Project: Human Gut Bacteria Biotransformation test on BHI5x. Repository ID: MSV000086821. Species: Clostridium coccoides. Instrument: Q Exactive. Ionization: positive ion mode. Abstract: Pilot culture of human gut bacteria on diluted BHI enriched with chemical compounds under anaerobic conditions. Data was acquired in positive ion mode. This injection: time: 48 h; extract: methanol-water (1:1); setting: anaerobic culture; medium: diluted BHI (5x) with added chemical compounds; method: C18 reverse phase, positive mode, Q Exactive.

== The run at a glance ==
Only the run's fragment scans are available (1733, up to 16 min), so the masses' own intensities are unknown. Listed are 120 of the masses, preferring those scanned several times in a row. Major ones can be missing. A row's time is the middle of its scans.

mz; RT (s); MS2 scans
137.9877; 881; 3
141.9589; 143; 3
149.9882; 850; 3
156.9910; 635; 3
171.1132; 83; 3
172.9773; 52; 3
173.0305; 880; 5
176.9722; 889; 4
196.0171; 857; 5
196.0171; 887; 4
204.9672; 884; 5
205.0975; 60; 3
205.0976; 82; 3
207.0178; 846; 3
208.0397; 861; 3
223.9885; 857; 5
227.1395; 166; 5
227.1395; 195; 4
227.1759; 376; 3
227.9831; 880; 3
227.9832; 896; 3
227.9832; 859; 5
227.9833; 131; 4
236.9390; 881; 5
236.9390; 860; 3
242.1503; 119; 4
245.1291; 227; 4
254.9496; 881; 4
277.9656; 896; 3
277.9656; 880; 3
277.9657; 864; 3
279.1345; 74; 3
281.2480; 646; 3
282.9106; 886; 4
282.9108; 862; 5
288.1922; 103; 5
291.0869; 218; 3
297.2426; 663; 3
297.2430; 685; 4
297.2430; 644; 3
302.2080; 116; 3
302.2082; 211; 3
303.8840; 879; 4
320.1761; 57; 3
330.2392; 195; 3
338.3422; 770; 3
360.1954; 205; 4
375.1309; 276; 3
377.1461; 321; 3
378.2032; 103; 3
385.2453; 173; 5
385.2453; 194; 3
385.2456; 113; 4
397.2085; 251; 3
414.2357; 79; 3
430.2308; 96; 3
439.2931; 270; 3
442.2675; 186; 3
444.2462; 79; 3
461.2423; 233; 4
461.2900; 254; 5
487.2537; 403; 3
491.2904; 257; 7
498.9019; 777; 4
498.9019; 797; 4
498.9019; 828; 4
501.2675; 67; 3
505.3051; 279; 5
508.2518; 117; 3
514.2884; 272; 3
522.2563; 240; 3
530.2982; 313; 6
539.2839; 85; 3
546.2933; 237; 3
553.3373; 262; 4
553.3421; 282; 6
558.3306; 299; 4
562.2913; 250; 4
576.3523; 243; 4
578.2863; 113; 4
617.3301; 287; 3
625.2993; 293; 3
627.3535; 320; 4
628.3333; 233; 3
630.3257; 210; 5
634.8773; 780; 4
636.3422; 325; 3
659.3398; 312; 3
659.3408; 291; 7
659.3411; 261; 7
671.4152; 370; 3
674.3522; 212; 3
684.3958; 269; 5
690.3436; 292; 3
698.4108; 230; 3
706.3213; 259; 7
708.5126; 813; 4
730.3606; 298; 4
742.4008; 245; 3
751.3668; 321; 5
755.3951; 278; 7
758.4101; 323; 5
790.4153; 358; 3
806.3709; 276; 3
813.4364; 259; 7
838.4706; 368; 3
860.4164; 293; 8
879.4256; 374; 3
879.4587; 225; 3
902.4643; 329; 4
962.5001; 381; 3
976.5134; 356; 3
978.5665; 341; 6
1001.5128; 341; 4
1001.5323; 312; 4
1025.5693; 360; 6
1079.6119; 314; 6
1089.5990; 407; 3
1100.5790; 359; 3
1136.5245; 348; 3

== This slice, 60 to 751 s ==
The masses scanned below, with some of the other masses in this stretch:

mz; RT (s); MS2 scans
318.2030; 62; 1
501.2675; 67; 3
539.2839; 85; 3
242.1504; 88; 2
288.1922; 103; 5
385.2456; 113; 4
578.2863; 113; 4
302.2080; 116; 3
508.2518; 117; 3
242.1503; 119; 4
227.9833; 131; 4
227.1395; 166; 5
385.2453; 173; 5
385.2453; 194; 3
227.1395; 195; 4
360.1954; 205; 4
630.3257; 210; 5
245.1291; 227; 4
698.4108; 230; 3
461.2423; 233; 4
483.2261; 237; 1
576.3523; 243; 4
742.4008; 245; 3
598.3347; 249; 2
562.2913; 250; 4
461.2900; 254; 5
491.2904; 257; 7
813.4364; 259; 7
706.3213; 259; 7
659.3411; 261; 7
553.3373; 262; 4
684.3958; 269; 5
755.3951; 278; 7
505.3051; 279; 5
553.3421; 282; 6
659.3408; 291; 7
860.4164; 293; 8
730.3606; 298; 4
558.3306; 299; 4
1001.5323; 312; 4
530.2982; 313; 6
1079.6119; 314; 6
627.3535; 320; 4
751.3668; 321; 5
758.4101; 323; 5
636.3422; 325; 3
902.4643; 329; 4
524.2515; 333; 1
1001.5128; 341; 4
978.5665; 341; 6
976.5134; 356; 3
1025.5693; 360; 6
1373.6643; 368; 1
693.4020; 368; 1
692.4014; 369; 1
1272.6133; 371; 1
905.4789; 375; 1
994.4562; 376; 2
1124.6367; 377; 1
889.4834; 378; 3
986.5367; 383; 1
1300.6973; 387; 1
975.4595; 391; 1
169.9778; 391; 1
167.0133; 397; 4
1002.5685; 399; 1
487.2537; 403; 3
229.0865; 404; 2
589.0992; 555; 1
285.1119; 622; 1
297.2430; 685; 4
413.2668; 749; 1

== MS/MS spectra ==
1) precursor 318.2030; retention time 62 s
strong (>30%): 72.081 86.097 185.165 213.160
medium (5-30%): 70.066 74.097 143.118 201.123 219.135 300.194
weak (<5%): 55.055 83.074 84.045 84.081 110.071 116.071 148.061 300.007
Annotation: C14H28N3O5+; most likely C14H27N3O5 as [M+H]+. No structure assigned.
Chance of each structure for C14H27N3O5 [M+H]+: Val-Ile-Ser, CCC(C)C(NC(=O)C(N)C(C)C)C(=O)NC(CO)C(=O)O (0.13); Val-Leu-Ser, CC(C)CC(NC(=O)C(N)C(C)C)C(=O)NC(CO)C(=O)O (0.06); Ile-Val-Ser, CCC(C)C(N)C(=O)NC(C(=O)NC(CO)C(=O)O)C(C)C (0.06); Leu-Val-Ser, CC(C)CC(N)C(=O)NC(C(=O)NC(CO)C(=O)O)C(C)C (0.03); none of these (0.72)
Assigned peaks: 219.135 = C9H19N2O4+; 213.160 = C11H21N2O2+; 201.123 = C9H17N2O3+; 185.165 = C10H21N2O+; 148.061 = C5H10NO4+; 143.118 = C7H15N2O+; 86.097 = C5H12N+; 74.097 = C4H12N+; 72.081 = C4H10N+; 70.066 = C4H8N+

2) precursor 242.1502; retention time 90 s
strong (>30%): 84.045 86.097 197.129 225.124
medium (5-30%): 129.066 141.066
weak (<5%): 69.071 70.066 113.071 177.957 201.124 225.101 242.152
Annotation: Ion formula C11H20N3O3+; adduct and structure open. Likely class: Carboxylic acids and derivatives.
Assigned peaks: 242.152 = C11H20N3O3+ precursor; 225.124 = C11H17N2O3+; 197.129 = C10H17N2O2+; 141.066 = C6H9N2O2+; 129.066 = C5H9N2O2+; 86.097 = C5H12N+; 84.045 = C4H6NO+; 70.066 = C4H8N+

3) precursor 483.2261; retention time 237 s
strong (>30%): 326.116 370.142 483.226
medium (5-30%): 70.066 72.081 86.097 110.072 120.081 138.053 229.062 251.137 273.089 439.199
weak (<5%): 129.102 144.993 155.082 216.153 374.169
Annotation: C20H36N4NaO6S+; most likely C20H36N4O6S as [M+Na]+. No structure assigned. This ion alone may not settle the call.
Assigned peaks: 483.226 = C20H36N4NaO6S+ precursor; 439.199 = C18H32N4NaO5S+; 370.142 = C14H25N3NaO5S+; 326.116 = C12H21N3NaO4S+; 251.137 = C11H20N2NaO3+; 216.153 = C10H22N3S+; 155.082 = C7H11N2O2+; 144.993 = C3H6NaO3S+; 138.053 = C5H9NNaO2+; 129.102 = C6H13N2O+; 120.081 = C8H10N+; 110.072 = C5H8N3+; 86.097 = C5H12N+; 72.081 = C4H10N+; 70.066 = C4H8N+

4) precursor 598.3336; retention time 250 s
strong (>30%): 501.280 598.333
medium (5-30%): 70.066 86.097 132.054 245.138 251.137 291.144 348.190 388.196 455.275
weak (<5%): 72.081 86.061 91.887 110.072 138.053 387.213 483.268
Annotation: C28H45N7NaO6+; most likely C28H45N7O6 as [M+Na]+. No structure assigned.
Assigned peaks: 598.333 = C28H45N7NaO6+ precursor; 501.280 = C23H38N6NaO5+; 455.275 = C22H36N6NaO3+; 388.196 = C17H27N5NaO4+; 387.213 = C17H28N6NaO3+; 348.190 = C16H27N3NaO4+; 291.144 = C12H20N4NaO3+; 251.137 = C11H20N2NaO3+; 245.138 = C11H18N4NaO+; 132.054 = C5H7N3Na+; 110.072 = C5H8N3+; 86.097 = C5H12N+; 86.061 = C4H8NO+; 72.081 = C4H10N+; 70.066 = C4H8N+

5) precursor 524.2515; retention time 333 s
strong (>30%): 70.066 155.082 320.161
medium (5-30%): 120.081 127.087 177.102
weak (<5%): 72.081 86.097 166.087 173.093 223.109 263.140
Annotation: C27H34N5O6+; most likely C27H33N5O6 as [M+H]+. No structure assigned.
Chance of each structure for C27H33N5O6 [M+H]+: NCC(=O)NC(Cc1ccccc1)C(=O)N1CCCC1C(=O)NCC(=O)NC(Cc1ccccc1)C(=O)O (in silico) (0.21); none of these (0.79)
Assigned peaks: 320.161 = C16H22N3O4+; 223.109 = C11H15N2O3+; 177.102 = C10H13N2O+; 155.082 = C7H11N2O2+; 127.087 = C6H11N2O+; 120.081 = C8H10N+; 70.066 = C4H8N+

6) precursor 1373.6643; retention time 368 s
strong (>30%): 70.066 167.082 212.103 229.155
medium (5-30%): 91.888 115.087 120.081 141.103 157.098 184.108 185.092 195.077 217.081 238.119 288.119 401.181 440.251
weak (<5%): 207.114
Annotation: Fragments with one fitting formula: 167.082 C8H11N2O2+, 157.098 C7H13N2O2+, 141.103 C7H13N2O+, 120.081 C8H10N+, 115.087 C5H11N2O+, 70.066 C4H8N+.

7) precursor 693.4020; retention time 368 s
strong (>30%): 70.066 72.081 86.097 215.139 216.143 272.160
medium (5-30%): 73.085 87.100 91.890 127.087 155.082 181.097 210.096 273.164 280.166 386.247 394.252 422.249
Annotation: Tentative composition C33H54N7O9+. The selected precursor is its M+1 isotope peak.

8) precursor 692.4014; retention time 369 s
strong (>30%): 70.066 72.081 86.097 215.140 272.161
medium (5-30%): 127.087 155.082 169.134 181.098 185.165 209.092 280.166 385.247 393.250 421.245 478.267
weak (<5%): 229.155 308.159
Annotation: C33H54N7O9+; most likely C33H53N7O9 as [M+H]+. No structure assigned. Likely class: Polypeptides.
Chance of each structure: CC(C)CC(NC(=O)C(NC(=O)C1CCCN1C(=O)C1CCC(=O)N1)C(C)C)C(=O)NCC(=O)N1CCCC1C(=O)NC(C(=O)O)C(C)C as [M+H]+ (in silico) (0.11); CC(C)CC(NC(=O)C(NC(=O)C1CCCN1C(=O)C(N)CCC(=O)O)C(C)C)C(=O)NCC(=O)N1CCCC1C(=O)NC(C(=O)O)C(C)C as [M+H-H2O]+ (0.03); CCC(C)C(NC(=O)C(NC(=O)C1CCCN1C(=O)C1CCC(=O)N1)C(C)C)C(=O)NCC(=O)N1CCCC1C(=O)NC(C(=O)O)C(C)C as [M+H]+ (in silico) (0.03); none of these (0.83)
Assigned peaks: 478.267 = C23H36N5O6+; 280.166 = C14H22N3O3+; 272.161 = C12H22N3O4+; 215.140 = C10H19N2O3+; 209.092 = C10H13N2O3+; 185.165 = C10H21N2O+; 181.098 = C9H13N2O2+; 169.134 = C9H17N2O+; 155.082 = C7H11N2O2+; 127.087 = C6H11N2O+; 86.097 = C5H12N+; 72.081 = C4H10N+; 70.066 = C4H8N+

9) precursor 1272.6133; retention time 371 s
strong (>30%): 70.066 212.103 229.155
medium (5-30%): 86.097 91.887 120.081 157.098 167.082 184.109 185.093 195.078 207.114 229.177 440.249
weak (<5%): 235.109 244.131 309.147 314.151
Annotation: Fragments with one fitting formula: 167.082 C8H11N2O2+, 120.081 C8H10N+, 86.097 C5H12N+, 70.066 C4H8N+.

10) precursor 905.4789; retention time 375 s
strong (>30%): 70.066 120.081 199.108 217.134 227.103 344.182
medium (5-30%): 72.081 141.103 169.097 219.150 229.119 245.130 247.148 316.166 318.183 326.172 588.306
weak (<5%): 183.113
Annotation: [M+H]+ of C46H64N8O11; probably CC(NC(=O)C(NC(=O)C(N)Cc1ccccc1)C(C)C)C(=O)N1CCCC1C(=O)NC(Cc1ccccc1)C(=O)N1CCCC1C(=O)NC(CCC(=O)O)C(=O)NC(C(=O)O)C(C)C or a near isomer. Likely class: Carboxylic acids and derivatives.
Assigned peaks: 344.182 = C15H26N3O6+; 318.183 = C17H24N3O3+; 316.166 = C17H22N3O3+; 247.148 = C19H19+; 229.119 = C10H17N2O4+; 227.103 = C10H15N2O4+; 219.150 = C13H19N2O+; 217.134 = C13H17N2O+; 199.108 = C9H15N2O3+; 183.113 = C9H15N2O2+; 169.097 = C8H13N2O2+; 141.103 = C7H13N2O+; 120.081 = C8H10N+; 72.081 = C4H10N+; 70.066 = C4H8N+

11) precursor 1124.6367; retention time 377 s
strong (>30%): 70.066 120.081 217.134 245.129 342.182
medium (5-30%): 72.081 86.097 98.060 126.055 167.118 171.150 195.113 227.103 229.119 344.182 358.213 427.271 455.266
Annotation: Fragments with one fitting formula: 171.150 C9H19N2O+, 167.118 C9H15N2O+, 126.055 C6H8NO2+, 120.081 C8H10N+, 98.060 C5H8NO+, 86.097 C5H12N+, 72.081 C4H10N+, 70.066 C4H8N+.

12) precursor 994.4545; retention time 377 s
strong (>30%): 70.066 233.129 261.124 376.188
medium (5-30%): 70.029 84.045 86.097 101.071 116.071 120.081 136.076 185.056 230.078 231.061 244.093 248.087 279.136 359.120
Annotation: Fragments with one fitting formula: 136.076 C8H10NO+, 120.081 C8H10N+, 116.071 C5H10NO2+, 101.071 C4H9N2O+, 86.097 C5H12N+, 84.045 C4H6NO+, 70.066 C4H8N+, 70.029 C3H4NO+.

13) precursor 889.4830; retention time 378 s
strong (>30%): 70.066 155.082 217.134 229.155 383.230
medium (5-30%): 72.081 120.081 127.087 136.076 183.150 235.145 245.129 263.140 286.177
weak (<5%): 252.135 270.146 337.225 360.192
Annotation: Tentatively CCC(C)C(NC(=O)C1CCCN1C(=O)CNC(=O)C1CCCN1C(=O)C(Cc1ccccc1)NC(=O)C1CCCN1C(=O)C(Cc1ccc(O)cc1)NC(=O)C(N)C(C)C)C(=O)O or a related isomer (C46H64N8O10, [M+H]+). Likely class: Carboxylic acids and derivatives.
Chance of each structure for C46H64N8O10 [M+H]+: CCC(C)C(NC(=O)C1CCCN1C(=O)CNC(=O)C1CCCN1C(=O)C(Cc1ccccc1)NC(=O)C1CCCN1C(=O)C(Cc1ccc(O)cc1)NC(=O)C(N)C(C)C)C(=O)O (0.23); CCC(C)C(NC(=O)C1CCCN1C(=O)CNC(=O)C1CCCN1C(=O)C(Cc1ccccc1)NC(=O)C1CCCN1C(=O)C(NC(=O)C(N)Cc1ccc(O)cc1)C(C)C)C(=O)O (in silico) (0.03); none of these (0.74)
Assigned peaks: 383.230 = C18H31N4O5+; 360.192 = C19H26N3O4+; 337.225 = C17H29N4O3+; 286.177 = C13H24N3O4+; 270.146 = C12H20N3O4+; 263.140 = C14H19N2O3+; 252.135 = C12H18N3O3+; 245.129 = C14H17N2O2+; 235.145 = C13H19N2O2+; 229.155 = C11H21N2O3+; 217.134 = C13H17N2O+; 183.150 = C10H19N2O+; 155.082 = C7H11N2O2+; 136.076 = C8H10NO+; 127.087 = C6H11N2O+; 120.081 = C8H10N+; 72.081 = C4H10N+; 70.066 = C4H8N+

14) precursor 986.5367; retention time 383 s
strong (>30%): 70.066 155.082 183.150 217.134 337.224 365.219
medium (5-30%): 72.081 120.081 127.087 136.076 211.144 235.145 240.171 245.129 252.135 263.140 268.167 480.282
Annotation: Tentatively CCC(C)C(NC(=O)C1CCCN1C(=O)CNC(=O)C1CCCN1C(=O)C(Cc1ccccc1)NC(=O)C1CCCN1C(=O)C(Cc1ccc(O)cc1)NC(=O)C(N)C(C)C)C(=O)N1CCCC1C(=O)O or a related isomer (C51H71N9O11, [M+H]+).
Chance of each structure for C51H71N9O11 [M+H]+: CCC(C)C(NC(=O)C1CCCN1C(=O)CNC(=O)C1CCCN1C(=O)C(Cc1ccccc1)NC(=O)C1CCCN1C(=O)C(Cc1ccc(O)cc1)NC(=O)C(N)C(C)C)C(=O)N1CCCC1C(=O)O (0.35); none of these (0.65)
Assigned peaks: 365.219 = C18H29N4O4+; 337.224 = C17H29N4O3+; 268.167 = C13H22N3O3+; 263.140 = C14H19N2O3+; 252.135 = C12H18N3O3+; 245.129 = C14H17N2O2+; 240.171 = C12H22N3O2+; 235.145 = C13H19N2O2+; 217.134 = C13H17N2O+; 211.144 = C11H19N2O2+; 183.150 = C10H19N2O+; 155.082 = C7H11N2O2+; 136.076 = C8H10NO+; 127.087 = C6H11N2O+; 120.081 = C8H10N+; 72.081 = C4H10N+; 70.066 = C4H8N+

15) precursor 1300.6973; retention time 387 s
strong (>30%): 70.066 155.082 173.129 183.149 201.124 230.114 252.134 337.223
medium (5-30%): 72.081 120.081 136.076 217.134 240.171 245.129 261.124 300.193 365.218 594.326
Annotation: Tentative composition C64H94N13O16+.
Assigned peaks: 300.193 = C14H26N3O4+; 261.124 = C14H17N2O3+; 252.134 = C12H18N3O3+; 245.129 = C14H17N2O2+; 240.171 = C12H22N3O2+; 230.114 = C9H16N3O4+; 217.134 = C13H17N2O+; 201.124 = C9H17N2O3+; 183.149 = C10H19N2O+; 173.129 = C8H17N2O2+; 155.082 = C7H11N2O2+; 136.076 = C8H10NO+; 120.081 = C8H10N+; 72.081 = C4H10N+; 70.066 = C4H8N+

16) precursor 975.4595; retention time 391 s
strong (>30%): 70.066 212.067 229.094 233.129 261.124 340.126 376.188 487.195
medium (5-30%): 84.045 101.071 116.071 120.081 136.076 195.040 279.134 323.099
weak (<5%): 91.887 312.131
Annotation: C47H63N10O13+; most likely C47H62N10O13 as [M+H]+. No structure assigned.
Assigned peaks: 340.126 = C13H18N5O6+; 323.099 = C13H15N4O6+; 312.131 = C12H18N5O5+; 279.134 = C14H19N2O4+; 261.124 = C14H17N2O3+; 233.129 = C13H17N2O2+; 229.094 = C8H13N4O4+; 212.067 = C8H10N3O4+; 195.040 = C8H7N2O4+; 136.076 = C8H10NO+; 120.081 = C8H10N+; 116.071 = C5H10NO2+; 101.071 = C4H9N2O+; 84.045 = C4H6NO+; 70.066 = C4H8N+

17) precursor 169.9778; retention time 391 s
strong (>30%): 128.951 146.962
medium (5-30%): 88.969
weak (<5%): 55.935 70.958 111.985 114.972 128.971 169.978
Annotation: Reads as inorganic or metal-containing ion.

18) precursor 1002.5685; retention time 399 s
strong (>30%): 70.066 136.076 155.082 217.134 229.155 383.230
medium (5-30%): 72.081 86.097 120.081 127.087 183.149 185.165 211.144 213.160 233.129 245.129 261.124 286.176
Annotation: C52H76N9O11+; most likely C52H75N9O11 as [M+H]+. No structure assigned.
Assigned peaks: 383.230 = C18H31N4O5+; 286.176 = C13H24N3O4+; 261.124 = C14H17N2O3+; 245.129 = C14H17N2O2+; 233.129 = C13H17N2O2+; 229.155 = C11H21N2O3+; 217.134 = C13H17N2O+; 213.160 = C11H21N2O2+; 211.144 = C11H19N2O2+; 185.165 = C10H21N2O+; 183.149 = C10H19N2O+; 155.082 = C7H11N2O2+; 136.076 = C8H10NO+; 127.087 = C6H11N2O+; 120.081 = C8H10N+; 86.097 = C5H12N+; 72.081 = C4H10N+; 70.066 = C4H8N+

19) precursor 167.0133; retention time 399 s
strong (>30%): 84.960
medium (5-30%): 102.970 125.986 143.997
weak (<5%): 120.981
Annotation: Reads as inorganic or metal-containing ion.

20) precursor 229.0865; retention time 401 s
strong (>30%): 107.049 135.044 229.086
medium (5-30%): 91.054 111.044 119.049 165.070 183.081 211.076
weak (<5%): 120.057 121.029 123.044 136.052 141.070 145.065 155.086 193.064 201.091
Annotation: [M+H]+ of C14H12O3, probably O=C1C=C(C=Cc2ccc(O)cc2)C=C(O)C1.
Chance of each structure for C14H12O3 [M+H]+: O=C1C=C(C=Cc2ccc(O)cc2)C=C(O)C1 (0.75); none of these (0.25)
Assigned peaks: 229.086 = C14H13O3+ precursor; 211.076 = C14H11O2+; 183.081 = C13H11O+; 165.070 = C13H9+; 145.065 = C10H9O+; 135.044 = C8H7O2+; 121.029 = C7H5O2+; 119.049 = C8H7O+; 111.044 = C6H7O2+; 107.049 = C7H7O+; 91.054 = C7H7+ benzyl/tropylium

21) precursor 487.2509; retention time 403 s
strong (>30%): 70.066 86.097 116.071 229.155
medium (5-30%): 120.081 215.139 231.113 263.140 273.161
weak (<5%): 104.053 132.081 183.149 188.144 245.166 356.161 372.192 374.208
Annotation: Fragments with one fitting formula: 120.081 C8H10N+, 116.071 C5H10NO2+, 86.097 C5H12N+, 70.066 C4H8N+.

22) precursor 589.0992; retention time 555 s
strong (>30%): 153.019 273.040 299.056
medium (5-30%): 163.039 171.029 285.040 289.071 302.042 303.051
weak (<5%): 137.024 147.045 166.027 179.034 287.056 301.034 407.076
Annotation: Ion formula C30H21O13+; adduct and structure open.
Assigned peaks: 303.051 = C15H11O7+; 302.042 = C15H10O7+•; 299.056 = C16H11O6+; 289.071 = C15H13O6+; 285.040 = C15H9O6+; 273.040 = C14H9O6+; 171.029 = C7H7O5+; 163.039 = C9H7O3+; 153.019 = C7H5O4+; 147.045 = C9H7O2+

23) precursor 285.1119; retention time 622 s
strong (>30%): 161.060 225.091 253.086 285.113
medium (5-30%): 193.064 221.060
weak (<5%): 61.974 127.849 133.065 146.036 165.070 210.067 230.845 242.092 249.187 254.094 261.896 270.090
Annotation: Ion formula C17H17O4+; adduct and structure open.
Assigned peaks: 285.113 = C17H17O4+ precursor; 253.086 = C16H13O3+; 225.091 = C15H13O2+; 221.060 = C15H9O2+; 193.064 = C14H9O+; 161.060 = C10H9O2+

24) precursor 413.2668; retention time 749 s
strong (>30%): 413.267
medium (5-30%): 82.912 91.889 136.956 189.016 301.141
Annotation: C24H38NaO4+; most likely C24H38O4 as [M+Na]+. No structure assigned.
Chance of each structure for C24H38O4 [M+Na]+: Dioctyl Phthalate, CCCCCCCCOC(=O)c1ccccc1C(=O)OCCCCCCCC (0.44); Diisooctyl phthalate, CC(C)CCCCCOC(=O)c1ccccc1C(=O)OCCCCCC(C)C (0.15); bis(2-methylheptyl) benzene-1,2-dicarboxylate, CCCCCC(C)COC(=O)c1ccccc1C(=O)OCC(C)CCCCC (0.04); none of these (0.37)
Assigned peaks: 413.267 = C24H38NaO4+ precursor; 301.141 = C16H22NaO4+; 189.016 = C8H6NaO4+

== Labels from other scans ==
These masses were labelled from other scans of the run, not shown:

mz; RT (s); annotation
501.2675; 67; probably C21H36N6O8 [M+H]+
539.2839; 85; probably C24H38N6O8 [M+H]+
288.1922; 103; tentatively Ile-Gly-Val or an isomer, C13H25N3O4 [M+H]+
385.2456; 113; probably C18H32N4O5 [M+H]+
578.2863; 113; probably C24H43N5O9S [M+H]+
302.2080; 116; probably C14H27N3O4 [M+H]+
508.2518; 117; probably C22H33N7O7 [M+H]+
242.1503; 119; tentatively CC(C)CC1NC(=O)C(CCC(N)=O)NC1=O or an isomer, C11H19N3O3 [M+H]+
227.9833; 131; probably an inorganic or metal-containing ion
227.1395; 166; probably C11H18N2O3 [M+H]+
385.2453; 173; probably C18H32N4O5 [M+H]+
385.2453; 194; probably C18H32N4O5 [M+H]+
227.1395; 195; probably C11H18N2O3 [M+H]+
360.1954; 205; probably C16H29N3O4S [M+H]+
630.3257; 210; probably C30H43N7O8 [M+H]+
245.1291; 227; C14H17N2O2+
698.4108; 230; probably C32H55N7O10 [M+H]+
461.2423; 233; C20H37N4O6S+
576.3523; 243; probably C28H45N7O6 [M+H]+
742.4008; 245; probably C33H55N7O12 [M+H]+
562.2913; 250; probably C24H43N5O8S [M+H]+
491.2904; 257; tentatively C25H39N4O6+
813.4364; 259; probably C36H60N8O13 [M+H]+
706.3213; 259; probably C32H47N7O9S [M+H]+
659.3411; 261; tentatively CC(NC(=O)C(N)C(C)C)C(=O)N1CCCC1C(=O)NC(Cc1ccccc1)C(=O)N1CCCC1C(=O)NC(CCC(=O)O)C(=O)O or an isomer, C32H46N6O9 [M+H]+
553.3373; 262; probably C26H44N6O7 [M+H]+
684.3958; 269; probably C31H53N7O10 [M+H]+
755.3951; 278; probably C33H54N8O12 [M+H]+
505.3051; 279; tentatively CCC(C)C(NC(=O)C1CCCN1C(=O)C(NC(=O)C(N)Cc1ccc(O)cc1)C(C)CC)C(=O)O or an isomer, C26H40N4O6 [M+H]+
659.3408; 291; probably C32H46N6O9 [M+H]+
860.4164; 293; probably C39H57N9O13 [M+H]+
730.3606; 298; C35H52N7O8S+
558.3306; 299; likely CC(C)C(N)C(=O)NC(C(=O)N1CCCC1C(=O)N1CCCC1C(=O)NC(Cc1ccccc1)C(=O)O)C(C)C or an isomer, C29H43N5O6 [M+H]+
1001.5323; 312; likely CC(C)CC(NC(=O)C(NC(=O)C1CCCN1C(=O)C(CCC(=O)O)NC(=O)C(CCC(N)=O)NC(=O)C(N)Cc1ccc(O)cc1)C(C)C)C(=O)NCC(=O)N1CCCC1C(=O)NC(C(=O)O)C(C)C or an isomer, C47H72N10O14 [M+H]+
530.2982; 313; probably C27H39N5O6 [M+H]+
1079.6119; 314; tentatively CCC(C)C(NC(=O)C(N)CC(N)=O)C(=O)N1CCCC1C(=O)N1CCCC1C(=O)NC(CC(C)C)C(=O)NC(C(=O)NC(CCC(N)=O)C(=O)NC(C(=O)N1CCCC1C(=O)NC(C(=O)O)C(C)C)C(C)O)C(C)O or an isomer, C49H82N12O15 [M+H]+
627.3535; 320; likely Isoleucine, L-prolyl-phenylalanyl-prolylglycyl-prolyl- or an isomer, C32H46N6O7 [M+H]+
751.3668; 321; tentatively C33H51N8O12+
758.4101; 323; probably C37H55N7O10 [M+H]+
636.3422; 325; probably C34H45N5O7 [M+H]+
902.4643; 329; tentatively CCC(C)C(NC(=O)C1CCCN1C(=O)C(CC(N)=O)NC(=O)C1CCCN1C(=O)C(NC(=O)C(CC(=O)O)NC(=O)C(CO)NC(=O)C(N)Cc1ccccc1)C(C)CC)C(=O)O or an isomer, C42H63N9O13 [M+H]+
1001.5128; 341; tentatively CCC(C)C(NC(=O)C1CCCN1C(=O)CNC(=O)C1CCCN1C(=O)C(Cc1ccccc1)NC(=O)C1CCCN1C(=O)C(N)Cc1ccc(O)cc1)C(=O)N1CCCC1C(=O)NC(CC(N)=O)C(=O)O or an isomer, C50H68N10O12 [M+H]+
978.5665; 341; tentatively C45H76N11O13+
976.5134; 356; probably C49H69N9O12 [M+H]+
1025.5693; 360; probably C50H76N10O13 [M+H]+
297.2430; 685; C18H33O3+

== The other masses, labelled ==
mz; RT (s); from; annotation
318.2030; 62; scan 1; probably C14H27N3O5 [M+H]+
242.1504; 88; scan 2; C11H20N3O3+
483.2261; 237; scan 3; probably C20H36N4O6S [M+Na]+
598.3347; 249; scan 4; probably C28H45N7O6 [M+Na]+
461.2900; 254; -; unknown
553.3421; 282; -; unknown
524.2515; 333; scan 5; probably C27H33N5O6 [M+H]+
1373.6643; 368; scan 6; unknown
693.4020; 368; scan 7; perhaps an isotope peak of C33H54N7O9+
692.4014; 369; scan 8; probably C33H53N7O9 [M+H]+
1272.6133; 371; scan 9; unknown
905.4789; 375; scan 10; likely CC(NC(=O)C(NC(=O)C(N)Cc1ccccc1)C(C)C)C(=O)N1CCCC1C(=O)NC(Cc1ccccc1)C(=O)N1CCCC1C(=O)NC(CCC(=O)O)C(=O)NC(C(=O)O)C(C)C or an isomer, C46H64N8O11 [M+H]+
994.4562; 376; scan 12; unknown
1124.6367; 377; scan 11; unknown
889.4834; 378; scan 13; tentatively CCC(C)C(NC(=O)C1CCCN1C(=O)CNC(=O)C1CCCN1C(=O)C(Cc1ccccc1)NC(=O)C1CCCN1C(=O)C(Cc1ccc(O)cc1)NC(=O)C(N)C(C)C)C(=O)O or an isomer, C46H64N8O10 [M+H]+
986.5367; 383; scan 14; tentatively CCC(C)C(NC(=O)C1CCCN1C(=O)CNC(=O)C1CCCN1C(=O)C(Cc1ccccc1)NC(=O)C1CCCN1C(=O)C(Cc1ccc(O)cc1)NC(=O)C(N)C(C)C)C(=O)N1CCCC1C(=O)O or an isomer, C51H71N9O11 [M+H]+
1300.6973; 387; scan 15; tentatively C64H94N13O16+
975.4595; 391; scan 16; probably C47H62N10O13 [M+H]+
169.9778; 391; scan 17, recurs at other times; probably an inorganic or metal-containing ion (perhaps background, or a peak's tail)
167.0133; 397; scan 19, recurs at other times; probably an inorganic or metal-containing ion (perhaps background, or a peak's tail)
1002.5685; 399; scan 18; probably C52H75N9O11 [M+H]+
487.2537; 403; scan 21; unknown
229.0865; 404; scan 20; likely O=C1C=C(C=Cc2ccc(O)cc2)C=C(O)C1, C14H12O3 [M+H]+
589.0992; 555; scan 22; C30H21O13+
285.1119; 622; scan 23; C17H17O4+
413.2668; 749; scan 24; probably C24H38O4 [M+Na]+